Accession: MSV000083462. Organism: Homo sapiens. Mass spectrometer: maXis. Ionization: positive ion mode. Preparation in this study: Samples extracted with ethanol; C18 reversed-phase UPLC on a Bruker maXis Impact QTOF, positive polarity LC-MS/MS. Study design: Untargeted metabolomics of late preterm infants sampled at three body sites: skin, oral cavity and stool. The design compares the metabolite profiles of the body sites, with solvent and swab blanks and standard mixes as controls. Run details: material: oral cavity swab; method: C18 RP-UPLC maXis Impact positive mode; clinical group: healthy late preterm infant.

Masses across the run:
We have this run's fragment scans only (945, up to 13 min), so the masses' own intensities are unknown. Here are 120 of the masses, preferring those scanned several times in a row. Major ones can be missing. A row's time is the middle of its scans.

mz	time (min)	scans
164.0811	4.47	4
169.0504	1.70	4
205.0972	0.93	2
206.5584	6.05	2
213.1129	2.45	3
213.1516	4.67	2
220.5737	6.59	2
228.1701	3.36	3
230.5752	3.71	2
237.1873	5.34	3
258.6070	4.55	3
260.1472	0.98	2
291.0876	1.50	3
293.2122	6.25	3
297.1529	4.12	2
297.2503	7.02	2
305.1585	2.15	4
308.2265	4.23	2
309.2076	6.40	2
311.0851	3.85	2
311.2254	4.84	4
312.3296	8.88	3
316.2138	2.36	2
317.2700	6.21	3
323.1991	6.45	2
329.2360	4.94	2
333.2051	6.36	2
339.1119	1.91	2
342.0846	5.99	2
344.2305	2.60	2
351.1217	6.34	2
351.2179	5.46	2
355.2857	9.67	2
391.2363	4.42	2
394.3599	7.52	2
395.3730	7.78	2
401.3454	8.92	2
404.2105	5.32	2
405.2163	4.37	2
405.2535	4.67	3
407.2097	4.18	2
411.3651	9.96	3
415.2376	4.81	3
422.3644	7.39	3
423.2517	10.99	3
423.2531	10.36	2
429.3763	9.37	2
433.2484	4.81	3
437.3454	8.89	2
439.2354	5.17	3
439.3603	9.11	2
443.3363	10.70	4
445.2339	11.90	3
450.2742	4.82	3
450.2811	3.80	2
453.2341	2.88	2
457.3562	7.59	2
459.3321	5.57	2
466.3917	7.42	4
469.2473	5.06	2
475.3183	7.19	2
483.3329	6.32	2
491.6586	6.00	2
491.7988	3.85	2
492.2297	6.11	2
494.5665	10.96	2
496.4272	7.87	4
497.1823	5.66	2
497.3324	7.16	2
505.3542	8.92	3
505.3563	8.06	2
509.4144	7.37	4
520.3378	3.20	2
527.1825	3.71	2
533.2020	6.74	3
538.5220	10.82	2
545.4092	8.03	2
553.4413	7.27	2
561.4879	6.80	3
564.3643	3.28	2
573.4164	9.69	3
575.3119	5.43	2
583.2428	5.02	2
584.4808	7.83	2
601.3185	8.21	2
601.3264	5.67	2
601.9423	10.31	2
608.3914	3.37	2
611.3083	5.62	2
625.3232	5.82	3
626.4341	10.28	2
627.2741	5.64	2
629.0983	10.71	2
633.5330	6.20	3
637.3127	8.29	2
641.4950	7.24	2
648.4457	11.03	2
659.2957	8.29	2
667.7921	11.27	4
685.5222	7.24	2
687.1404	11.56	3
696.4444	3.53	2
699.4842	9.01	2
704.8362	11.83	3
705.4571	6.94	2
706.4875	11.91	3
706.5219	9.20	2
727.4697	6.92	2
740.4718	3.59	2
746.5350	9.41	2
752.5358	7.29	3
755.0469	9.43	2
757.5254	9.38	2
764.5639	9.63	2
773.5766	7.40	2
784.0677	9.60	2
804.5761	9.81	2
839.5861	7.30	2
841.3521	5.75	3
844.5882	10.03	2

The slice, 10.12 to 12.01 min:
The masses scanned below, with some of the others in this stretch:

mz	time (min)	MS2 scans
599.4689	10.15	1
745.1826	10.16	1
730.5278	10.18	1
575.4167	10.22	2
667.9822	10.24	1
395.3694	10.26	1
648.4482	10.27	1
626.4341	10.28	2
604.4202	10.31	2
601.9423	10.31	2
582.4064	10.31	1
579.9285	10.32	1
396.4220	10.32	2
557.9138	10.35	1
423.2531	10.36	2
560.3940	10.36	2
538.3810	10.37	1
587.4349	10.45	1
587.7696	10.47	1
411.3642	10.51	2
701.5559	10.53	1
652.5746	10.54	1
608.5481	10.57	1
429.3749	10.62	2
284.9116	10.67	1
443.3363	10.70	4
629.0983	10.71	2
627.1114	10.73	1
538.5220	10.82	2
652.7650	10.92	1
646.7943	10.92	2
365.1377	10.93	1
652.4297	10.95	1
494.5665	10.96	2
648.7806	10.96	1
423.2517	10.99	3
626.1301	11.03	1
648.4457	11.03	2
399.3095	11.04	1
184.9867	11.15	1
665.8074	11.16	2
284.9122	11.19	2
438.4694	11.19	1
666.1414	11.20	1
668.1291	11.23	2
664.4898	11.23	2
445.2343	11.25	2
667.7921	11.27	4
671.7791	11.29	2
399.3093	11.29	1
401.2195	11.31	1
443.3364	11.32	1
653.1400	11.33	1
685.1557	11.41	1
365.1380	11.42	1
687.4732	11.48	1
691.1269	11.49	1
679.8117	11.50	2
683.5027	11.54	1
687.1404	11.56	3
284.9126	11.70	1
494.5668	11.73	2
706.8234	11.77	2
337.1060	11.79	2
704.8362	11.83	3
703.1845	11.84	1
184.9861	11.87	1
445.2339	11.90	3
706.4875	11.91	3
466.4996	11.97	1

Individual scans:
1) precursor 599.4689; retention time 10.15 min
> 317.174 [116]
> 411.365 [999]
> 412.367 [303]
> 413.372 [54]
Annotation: Likely formula C38H62O5 ([M+H]+, ion C38H63O5+).
Ranked candidates for C38H62O5 [M+H]+:
CCC(CCC(C)C1CCC2C3C(=O)C=C4CC(OC(=O)CCCCCCCC(=O)O)CCC4(C)C3CCC12C)C(C)C (in silico): 15%
something else: 85%
Annotated peaks:
317.174 C19H25O4+
411.365 C29H47O+

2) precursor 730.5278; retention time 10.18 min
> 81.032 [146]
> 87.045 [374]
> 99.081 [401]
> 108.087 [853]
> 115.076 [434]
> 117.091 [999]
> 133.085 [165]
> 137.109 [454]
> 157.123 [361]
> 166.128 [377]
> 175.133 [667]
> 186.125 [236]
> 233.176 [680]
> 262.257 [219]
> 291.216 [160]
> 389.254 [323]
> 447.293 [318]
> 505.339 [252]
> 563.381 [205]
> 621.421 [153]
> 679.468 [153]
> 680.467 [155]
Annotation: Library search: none. No confident formula. Small ions: 137.109 C8H13N2+, 87.045 C4H7O2+.

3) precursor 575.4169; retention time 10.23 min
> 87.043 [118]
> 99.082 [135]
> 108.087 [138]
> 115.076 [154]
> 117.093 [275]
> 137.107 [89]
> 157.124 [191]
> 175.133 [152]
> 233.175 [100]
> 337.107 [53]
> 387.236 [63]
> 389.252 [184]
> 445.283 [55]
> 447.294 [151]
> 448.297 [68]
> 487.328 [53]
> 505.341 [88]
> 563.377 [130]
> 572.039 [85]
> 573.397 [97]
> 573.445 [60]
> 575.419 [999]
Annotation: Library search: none. No confident formula. Small ions: 87.043 C4H7O2+.

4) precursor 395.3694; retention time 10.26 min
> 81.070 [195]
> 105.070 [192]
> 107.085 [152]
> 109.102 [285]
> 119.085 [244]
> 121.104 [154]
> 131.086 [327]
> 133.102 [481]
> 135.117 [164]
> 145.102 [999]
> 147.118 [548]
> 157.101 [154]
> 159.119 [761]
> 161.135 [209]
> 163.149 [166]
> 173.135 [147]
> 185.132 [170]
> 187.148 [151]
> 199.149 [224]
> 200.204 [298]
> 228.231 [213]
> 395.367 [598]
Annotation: Best ion formula, uncertain: C29H47+. Likely class: Steroids and steroid derivatives.
Ranked candidates:
Ikshusterol, CCC(CCC(C)C1CCC2C3C(O)C=C4CC(O)CCC4(C)C3CCC12C)C(C)C as [M+H-2H2O]+: 19%
Stigmast-4-ene-3,6-diol, CCC(CCC(C)C1CCC2C3CC(O)C4=CC(O)CCC4(C)C3CCC12C)C(C)C as [M+H-2H2O]+: 4%
CCC(CCC(C)C1CCC2C3C=CC4=CC=CCC4(C)C3CCC12C)C(C)C as [M+H]+: 4%
something else: 73%
Annotated peaks:
81.070 C6H9+
105.070 C8H9+
107.085 C8H11+
109.102 C8H13+
119.085 C9H11+
131.086 C10H11+
133.102 C10H13+
135.117 C10H15+
145.102 C11H13+
147.118 C11H15+
157.101 C12H13+
159.119 C12H15+
161.135 C12H17+
163.149 C12H19+
173.135 C13H17+
185.132 C14H17+
187.148 C14H19+
199.149 C15H19+
395.367 C29H47+ precursor

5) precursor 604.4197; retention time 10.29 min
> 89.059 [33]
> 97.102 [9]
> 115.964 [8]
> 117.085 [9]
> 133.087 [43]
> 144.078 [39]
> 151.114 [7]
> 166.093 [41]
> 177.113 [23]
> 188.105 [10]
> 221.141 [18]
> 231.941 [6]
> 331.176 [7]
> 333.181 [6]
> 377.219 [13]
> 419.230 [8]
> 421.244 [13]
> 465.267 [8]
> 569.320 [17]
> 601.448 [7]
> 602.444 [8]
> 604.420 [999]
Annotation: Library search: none. No confident formula. Small ions: 97.102 C7H13+, 89.059 C4H9O2+.

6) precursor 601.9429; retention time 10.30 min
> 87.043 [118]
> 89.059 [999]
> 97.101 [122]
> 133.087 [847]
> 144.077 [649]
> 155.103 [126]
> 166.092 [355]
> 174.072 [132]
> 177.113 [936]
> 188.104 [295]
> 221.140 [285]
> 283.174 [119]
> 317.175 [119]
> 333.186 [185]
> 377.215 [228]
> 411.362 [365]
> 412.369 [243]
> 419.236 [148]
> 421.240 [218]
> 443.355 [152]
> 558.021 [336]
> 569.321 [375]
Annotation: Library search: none. No confident formula. Small ions: 97.101 C7H13+, 89.059 C4H9O2+, 87.043 C4H7O2+.

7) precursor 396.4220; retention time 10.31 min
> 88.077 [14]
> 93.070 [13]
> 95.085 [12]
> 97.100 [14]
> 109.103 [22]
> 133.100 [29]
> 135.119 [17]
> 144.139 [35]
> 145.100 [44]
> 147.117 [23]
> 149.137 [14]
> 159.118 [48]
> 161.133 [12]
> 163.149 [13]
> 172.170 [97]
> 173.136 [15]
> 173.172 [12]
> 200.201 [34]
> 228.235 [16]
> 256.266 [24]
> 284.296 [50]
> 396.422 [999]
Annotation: Best ion formula, uncertain: C26H54NO+.
Annotated peaks:
88.077 C4H10NO+
93.070 C7H9+
95.085 C7H11+
97.100 C7H13+
109.103 C8H13+
135.119 C10H15+
144.139 C8H18NO+
163.149 C12H19+
172.170 C10H22NO+
200.201 C12H26NO+
228.235 C14H30NO+
256.266 C16H34NO+
284.296 C18H38NO+
396.422 C26H54NO+ precursor

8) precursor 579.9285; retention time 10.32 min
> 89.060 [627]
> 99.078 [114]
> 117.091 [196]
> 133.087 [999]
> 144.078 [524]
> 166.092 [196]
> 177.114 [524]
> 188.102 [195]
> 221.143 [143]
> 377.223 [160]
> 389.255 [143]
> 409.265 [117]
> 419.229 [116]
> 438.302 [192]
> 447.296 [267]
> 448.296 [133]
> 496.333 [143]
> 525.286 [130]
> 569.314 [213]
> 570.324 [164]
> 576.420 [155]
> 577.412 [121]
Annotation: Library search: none. No confident formula. Small ions: 89.060 C4H9O2+.

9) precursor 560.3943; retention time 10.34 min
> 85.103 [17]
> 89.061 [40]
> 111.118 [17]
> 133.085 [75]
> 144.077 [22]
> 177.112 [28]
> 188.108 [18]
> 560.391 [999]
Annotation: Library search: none. No confident formula. Small ions: 111.118 C8H15+, 89.061 C4H9O2+, 85.103 C6H13+.

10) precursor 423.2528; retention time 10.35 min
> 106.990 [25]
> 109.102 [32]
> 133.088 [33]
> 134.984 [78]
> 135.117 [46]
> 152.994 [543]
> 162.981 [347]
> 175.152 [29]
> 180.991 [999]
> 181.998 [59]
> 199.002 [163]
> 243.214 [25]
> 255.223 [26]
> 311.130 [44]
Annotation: Likely formula C20H39O7P ([M+H]+, ion C20H40O7P+). This scan alone may not settle the call.
Ranked candidates for C20H39O7P [M+H]+:
dibutyl 2-dibutoxyphosphorylbutanedioate, CCCCOC(=O)CC(C(=O)OCCCC)P(=O)(OCCCC)OCCCC: 30%
(1,4-dioctoxy-1,4-dioxobutan-2-yl)phosphonic acid, CCCCCCCCOC(=O)CC(C(=O)OCCCCCCCC)P(=O)(O)O: 11%
something else: 59%
Annotated peaks:
134.984 C3H4O4P+
135.117 C10H15+
152.994 C3H6O5P+
162.981 C4H4O5P+
180.991 C4H6O6P+
311.130 C12H24O7P+

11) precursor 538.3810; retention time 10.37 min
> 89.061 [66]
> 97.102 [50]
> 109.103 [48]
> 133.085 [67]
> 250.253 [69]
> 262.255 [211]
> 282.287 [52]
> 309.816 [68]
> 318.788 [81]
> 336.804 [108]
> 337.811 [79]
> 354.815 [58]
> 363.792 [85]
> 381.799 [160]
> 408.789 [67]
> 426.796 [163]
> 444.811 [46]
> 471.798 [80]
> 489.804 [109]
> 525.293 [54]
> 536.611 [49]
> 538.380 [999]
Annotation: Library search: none. No confident formula. Small ions: 109.103 C8H13+, 97.102 C7H13+, 89.061 C4H9O2+.

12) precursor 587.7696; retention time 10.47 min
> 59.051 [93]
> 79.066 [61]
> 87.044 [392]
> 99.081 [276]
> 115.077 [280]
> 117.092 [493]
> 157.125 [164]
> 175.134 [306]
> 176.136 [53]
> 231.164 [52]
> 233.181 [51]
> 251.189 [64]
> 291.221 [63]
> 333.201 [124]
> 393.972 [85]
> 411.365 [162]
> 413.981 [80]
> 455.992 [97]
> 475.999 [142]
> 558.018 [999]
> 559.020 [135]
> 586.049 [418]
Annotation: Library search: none. No confident formula. Small ions: 87.044 C4H7O2+, 59.051 C3H7O+.

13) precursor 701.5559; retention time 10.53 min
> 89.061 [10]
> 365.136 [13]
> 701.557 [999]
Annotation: Best ion formula, uncertain: C38H78NaO9+. This ion alone may not settle the call.

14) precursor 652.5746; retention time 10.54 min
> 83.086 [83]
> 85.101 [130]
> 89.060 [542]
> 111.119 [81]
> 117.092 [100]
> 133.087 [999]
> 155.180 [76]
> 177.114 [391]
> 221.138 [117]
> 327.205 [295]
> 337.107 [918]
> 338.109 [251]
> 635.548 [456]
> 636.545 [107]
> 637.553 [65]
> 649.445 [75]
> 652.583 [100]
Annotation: Likely formula C36H74O8 ([M+NH4]+, ion C36H78NO8+). Likely class: Organooxygen compounds.
Ranked candidates for C36H74O8 [M+NH4]+:
CCCCCCCCCCCCCCCCCCCCCCOCCOCCOCCOCCOCCOCCOCCO (in silico): 11%
something else: 89%
Annotated peaks:
83.086 C6H11+
85.101 C6H13+
111.119 C8H15+
117.092 C6H13O2+
155.180 C11H23+
327.205 C14H31O8+
635.548 C36H75O8+ (NH3 lost)
636.545 C35H74NO8+ (CH4 lost)
652.583 C36H78NO8+ precursor

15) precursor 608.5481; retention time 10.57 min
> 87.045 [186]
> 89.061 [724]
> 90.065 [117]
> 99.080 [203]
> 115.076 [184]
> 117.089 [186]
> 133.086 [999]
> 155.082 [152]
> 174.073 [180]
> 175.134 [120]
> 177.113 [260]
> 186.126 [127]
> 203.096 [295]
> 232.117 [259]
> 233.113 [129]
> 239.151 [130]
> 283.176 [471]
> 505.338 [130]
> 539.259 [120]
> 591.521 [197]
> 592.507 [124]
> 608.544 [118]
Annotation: Best ion formula, uncertain: C34H74NO7+.
Ranked candidates for C34H70O7 [M+NH4]+:
CCCCCCCCCCCCCCCCCCCCCCOCCOCCOCCOCCOCCOCCO (in silico): 15%
something else: 85%
Annotated peaks:
87.045 C4H7O2+
99.080 C6H11O+
115.076 C6H11O2+
175.134 C9H19O3+
239.151 C10H23O6+
283.176 C12H27O7+
591.521 C34H71O7+ (NH3 lost)
608.544 C34H74NO7+ precursor

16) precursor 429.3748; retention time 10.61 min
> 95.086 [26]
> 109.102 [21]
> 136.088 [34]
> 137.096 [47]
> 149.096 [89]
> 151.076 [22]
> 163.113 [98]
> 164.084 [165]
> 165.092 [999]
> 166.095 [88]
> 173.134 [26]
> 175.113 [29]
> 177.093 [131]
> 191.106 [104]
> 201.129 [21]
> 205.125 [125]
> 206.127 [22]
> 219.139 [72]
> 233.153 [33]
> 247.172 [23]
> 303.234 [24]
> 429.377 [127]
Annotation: Likely formula C29H48O2 ([M+H]+, ion C29H49O2+). Likely class: Prenol lipids.
Annotated peaks:
137.096 C9H13O+
149.096 C10H13O+
163.113 C11H15O+
165.092 C10H13O2+
177.093 C11H13O2+
191.106 C12H15O2+
205.125 C13H17O2+
219.139 C14H19O2+
429.377 C29H49O2+ precursor

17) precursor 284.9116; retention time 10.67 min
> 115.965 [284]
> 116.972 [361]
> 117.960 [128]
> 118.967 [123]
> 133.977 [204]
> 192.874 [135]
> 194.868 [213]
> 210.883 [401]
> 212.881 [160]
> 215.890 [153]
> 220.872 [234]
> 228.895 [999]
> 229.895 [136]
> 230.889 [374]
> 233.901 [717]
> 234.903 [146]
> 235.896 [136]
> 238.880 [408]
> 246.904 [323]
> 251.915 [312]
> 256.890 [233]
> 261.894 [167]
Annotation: Likely inorganic or metal-containing ion.

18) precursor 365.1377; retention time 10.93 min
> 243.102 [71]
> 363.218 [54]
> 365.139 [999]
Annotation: Best ion formula, uncertain: C20H22NaO5+. This scan alone may not settle the call.

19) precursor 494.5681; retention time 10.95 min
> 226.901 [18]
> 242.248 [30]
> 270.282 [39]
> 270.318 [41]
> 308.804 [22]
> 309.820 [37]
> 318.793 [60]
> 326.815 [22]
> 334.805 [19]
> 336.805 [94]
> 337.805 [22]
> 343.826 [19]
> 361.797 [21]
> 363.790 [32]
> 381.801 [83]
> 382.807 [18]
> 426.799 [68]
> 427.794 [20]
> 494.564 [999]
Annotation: Likely inorganic or metal-containing ion. This scan alone may not settle the call.

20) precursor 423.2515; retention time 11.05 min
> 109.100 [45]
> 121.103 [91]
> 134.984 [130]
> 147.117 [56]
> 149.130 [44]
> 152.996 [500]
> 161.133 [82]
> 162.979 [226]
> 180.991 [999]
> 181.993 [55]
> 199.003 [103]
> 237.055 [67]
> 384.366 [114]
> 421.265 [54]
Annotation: Tentatively dibutyl 2-dibutoxyphosphorylbutanedioate, CCCCOC(=O)CC(C(=O)OCCCC)P(=O)(OCCCC)OCCCC (C20H39O7P, [M+H]+). Likely class: Organic phosphonic acids and derivatives.
Ranked candidates for C20H39O7P [M+H]+:
dibutyl 2-dibutoxyphosphorylbutanedioate, CCCCOC(=O)CC(C(=O)OCCCC)P(=O)(OCCCC)OCCCC: 62%
something else: 38%
Annotated peaks:
109.100 C8H13+
121.103 C9H13+
134.984 C3H4O4P+
147.117 C11H15+
152.996 C3H6O5P+
161.133 C12H17+
162.979 C4H4O5P+
180.991 C4H6O6P+
237.055 C8H14O6P+

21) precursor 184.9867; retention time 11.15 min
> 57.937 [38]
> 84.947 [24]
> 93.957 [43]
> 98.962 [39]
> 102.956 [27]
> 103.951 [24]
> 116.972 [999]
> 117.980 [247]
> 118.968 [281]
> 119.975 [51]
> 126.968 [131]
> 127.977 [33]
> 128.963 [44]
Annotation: Likely inorganic or metal-containing ion.

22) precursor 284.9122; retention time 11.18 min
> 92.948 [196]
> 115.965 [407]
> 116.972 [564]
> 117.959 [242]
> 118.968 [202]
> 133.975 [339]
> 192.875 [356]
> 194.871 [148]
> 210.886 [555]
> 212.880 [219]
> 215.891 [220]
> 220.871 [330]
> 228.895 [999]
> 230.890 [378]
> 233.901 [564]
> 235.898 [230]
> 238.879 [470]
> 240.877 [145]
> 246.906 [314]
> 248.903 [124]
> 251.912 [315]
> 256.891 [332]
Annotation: Likely inorganic or metal-containing ion.

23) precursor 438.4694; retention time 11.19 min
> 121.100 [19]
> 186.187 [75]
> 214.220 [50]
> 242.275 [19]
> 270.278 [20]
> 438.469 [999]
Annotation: Best ion formula, uncertain: C29H60NO+.
Annotated peaks:
121.100 C9H13+
186.187 C11H24NO+
270.278 C17H36NO+
438.469 C29H60NO+ precursor

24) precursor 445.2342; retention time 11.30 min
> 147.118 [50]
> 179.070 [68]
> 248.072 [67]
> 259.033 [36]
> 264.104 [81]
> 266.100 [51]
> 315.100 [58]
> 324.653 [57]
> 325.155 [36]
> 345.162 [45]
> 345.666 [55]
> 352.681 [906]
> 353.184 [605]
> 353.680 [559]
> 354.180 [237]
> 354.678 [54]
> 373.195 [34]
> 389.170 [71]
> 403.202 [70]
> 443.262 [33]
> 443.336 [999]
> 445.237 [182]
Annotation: Best ion formula, uncertain: C20H39NaO7P+. This scan alone may not settle the call. Some main peaks are unassigned, so the spectrum may be mixed.

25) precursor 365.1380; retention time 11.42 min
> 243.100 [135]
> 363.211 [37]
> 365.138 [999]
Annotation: Best ion formula, uncertain: C20H22NaO5+. This scan alone may not settle the call.
Ranked candidates for C20H22O5 [M+Na]+:
3-(3-benzoyloxypropoxy)propyl benzoate, O=C(OCCCOCCCOC(=O)c1ccccc1)c1ccccc1: 5%
Di(propylene glycol) dibenzoate, CC(COCC(C)OC(=O)c1ccccc1)OC(=O)c1ccccc1: 3%
2-(2-benzoyloxypropoxy)propyl benzoate, CC(COC(=O)c1ccccc1)OCC(C)OC(=O)c1ccccc1: 3%
something else: 89%
Annotated peaks:
243.100 C13H16NaO3+
365.138 C20H22NaO5+ precursor

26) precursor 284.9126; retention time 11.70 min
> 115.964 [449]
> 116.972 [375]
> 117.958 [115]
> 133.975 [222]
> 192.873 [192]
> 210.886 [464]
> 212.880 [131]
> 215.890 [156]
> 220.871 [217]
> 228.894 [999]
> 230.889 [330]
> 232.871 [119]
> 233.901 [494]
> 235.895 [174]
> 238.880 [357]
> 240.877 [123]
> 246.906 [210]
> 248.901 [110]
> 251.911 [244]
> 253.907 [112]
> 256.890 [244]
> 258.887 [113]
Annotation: Likely inorganic or metal-containing ion.

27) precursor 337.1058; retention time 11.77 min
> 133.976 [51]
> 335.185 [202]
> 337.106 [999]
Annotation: Best ion formula, uncertain: C27H13+. May be an in-source fragment.

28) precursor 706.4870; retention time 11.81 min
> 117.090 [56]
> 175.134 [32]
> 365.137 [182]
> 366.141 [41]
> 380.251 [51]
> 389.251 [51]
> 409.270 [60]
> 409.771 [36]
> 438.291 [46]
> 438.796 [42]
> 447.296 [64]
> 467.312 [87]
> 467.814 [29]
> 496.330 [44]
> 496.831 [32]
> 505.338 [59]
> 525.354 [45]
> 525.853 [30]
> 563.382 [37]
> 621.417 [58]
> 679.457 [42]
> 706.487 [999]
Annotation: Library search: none. Ranked ion formulas (unconfirmed): C40H69NO7P+ 0.19.

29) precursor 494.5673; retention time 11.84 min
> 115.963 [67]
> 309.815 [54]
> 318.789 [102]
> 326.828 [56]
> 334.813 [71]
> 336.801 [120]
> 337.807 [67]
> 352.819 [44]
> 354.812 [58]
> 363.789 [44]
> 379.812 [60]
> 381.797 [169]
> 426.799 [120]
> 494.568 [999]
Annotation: Likely inorganic or metal-containing ion.

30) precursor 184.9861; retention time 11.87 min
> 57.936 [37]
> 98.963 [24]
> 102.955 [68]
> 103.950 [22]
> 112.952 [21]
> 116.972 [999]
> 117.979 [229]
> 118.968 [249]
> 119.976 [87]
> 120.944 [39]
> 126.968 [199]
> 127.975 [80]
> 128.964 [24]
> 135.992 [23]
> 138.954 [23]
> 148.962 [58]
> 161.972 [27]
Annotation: Likely inorganic or metal-containing ion.

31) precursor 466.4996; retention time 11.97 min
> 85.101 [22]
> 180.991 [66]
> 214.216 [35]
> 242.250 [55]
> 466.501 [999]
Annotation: Best ion formula, uncertain: C31H64NO+. This scan alone may not settle the call.
Annotated peaks:
85.101 C6H13+
214.216 C13H28NO+
242.250 C15H32NO+
466.501 C31H64NO+ precursor

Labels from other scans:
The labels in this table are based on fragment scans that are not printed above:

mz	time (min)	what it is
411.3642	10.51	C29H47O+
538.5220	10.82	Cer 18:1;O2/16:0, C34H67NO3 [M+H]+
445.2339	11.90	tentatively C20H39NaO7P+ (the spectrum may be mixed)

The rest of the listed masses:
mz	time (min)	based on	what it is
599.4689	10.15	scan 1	probably C38H62O5 [M+H]+
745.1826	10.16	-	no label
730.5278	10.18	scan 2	no label
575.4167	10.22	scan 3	no label
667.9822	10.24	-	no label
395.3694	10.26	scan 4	tentatively C29H47+
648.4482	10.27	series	likely a PEG-type polymer or detergent, one of a series with steps of C2H4O
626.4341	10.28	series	likely a PEG-type polymer or detergent, one of a series with steps of C2H4O
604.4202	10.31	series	likely a PEG-type polymer or detergent, one of a series with steps of C2H4O
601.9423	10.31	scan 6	no label
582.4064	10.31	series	likely a PEG-type polymer or detergent, one of a series with steps of C2H4O
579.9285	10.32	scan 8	no label
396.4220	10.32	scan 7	tentatively C26H54NO+
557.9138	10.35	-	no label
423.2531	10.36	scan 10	probably C20H39O7P [M+H]+
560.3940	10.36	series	likely a PEG-type polymer or detergent, one of a series with steps of C2H4O
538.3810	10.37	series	likely a PEG-type polymer or detergent, one of a series with steps of C2H4O
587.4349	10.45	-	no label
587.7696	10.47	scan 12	no label
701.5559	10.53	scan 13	tentatively C38H78NaO9+
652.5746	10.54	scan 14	probably C36H74O8 [M+NH4]+
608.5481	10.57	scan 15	tentatively C34H74NO7+
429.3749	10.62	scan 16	probably C29H48O2 [M+H]+
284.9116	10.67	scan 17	probably an inorganic or metal-containing ion
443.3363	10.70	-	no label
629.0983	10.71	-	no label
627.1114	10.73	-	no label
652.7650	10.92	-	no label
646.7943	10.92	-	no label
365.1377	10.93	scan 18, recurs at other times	tentatively C20H22NaO5+ (perhaps background, or a peak's tail)
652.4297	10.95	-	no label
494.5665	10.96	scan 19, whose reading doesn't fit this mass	no label
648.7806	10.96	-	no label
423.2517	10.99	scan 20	tentatively dibutyl 2-dibutoxyphosphorylbutanedioate, C20H39O7P [M+H]+, usually a lab contaminant
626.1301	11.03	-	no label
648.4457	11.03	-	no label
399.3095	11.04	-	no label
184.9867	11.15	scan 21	probably an inorganic or metal-containing ion
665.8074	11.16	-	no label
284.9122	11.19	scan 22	probably an inorganic or metal-containing ion
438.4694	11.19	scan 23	tentatively C29H60NO+
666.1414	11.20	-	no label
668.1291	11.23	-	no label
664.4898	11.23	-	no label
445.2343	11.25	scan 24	tentatively C20H39NaO7P+ (the spectrum may be mixed)
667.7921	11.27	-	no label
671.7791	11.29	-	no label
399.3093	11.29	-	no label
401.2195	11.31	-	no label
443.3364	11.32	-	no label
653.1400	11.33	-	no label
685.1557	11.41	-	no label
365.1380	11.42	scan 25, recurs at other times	tentatively C20H22NaO5+ (perhaps background, or a peak's tail)
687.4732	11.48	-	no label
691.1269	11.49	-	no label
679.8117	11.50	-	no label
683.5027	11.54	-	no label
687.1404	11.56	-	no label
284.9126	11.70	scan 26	probably an inorganic or metal-containing ion
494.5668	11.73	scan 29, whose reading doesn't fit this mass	no label
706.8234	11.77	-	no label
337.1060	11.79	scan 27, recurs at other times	tentatively C27H13+ (perhaps background, or a peak's tail)
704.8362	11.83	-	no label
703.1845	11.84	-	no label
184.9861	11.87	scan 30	probably an inorganic or metal-containing ion
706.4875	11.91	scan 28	no label
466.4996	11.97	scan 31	tentatively C31H64NO+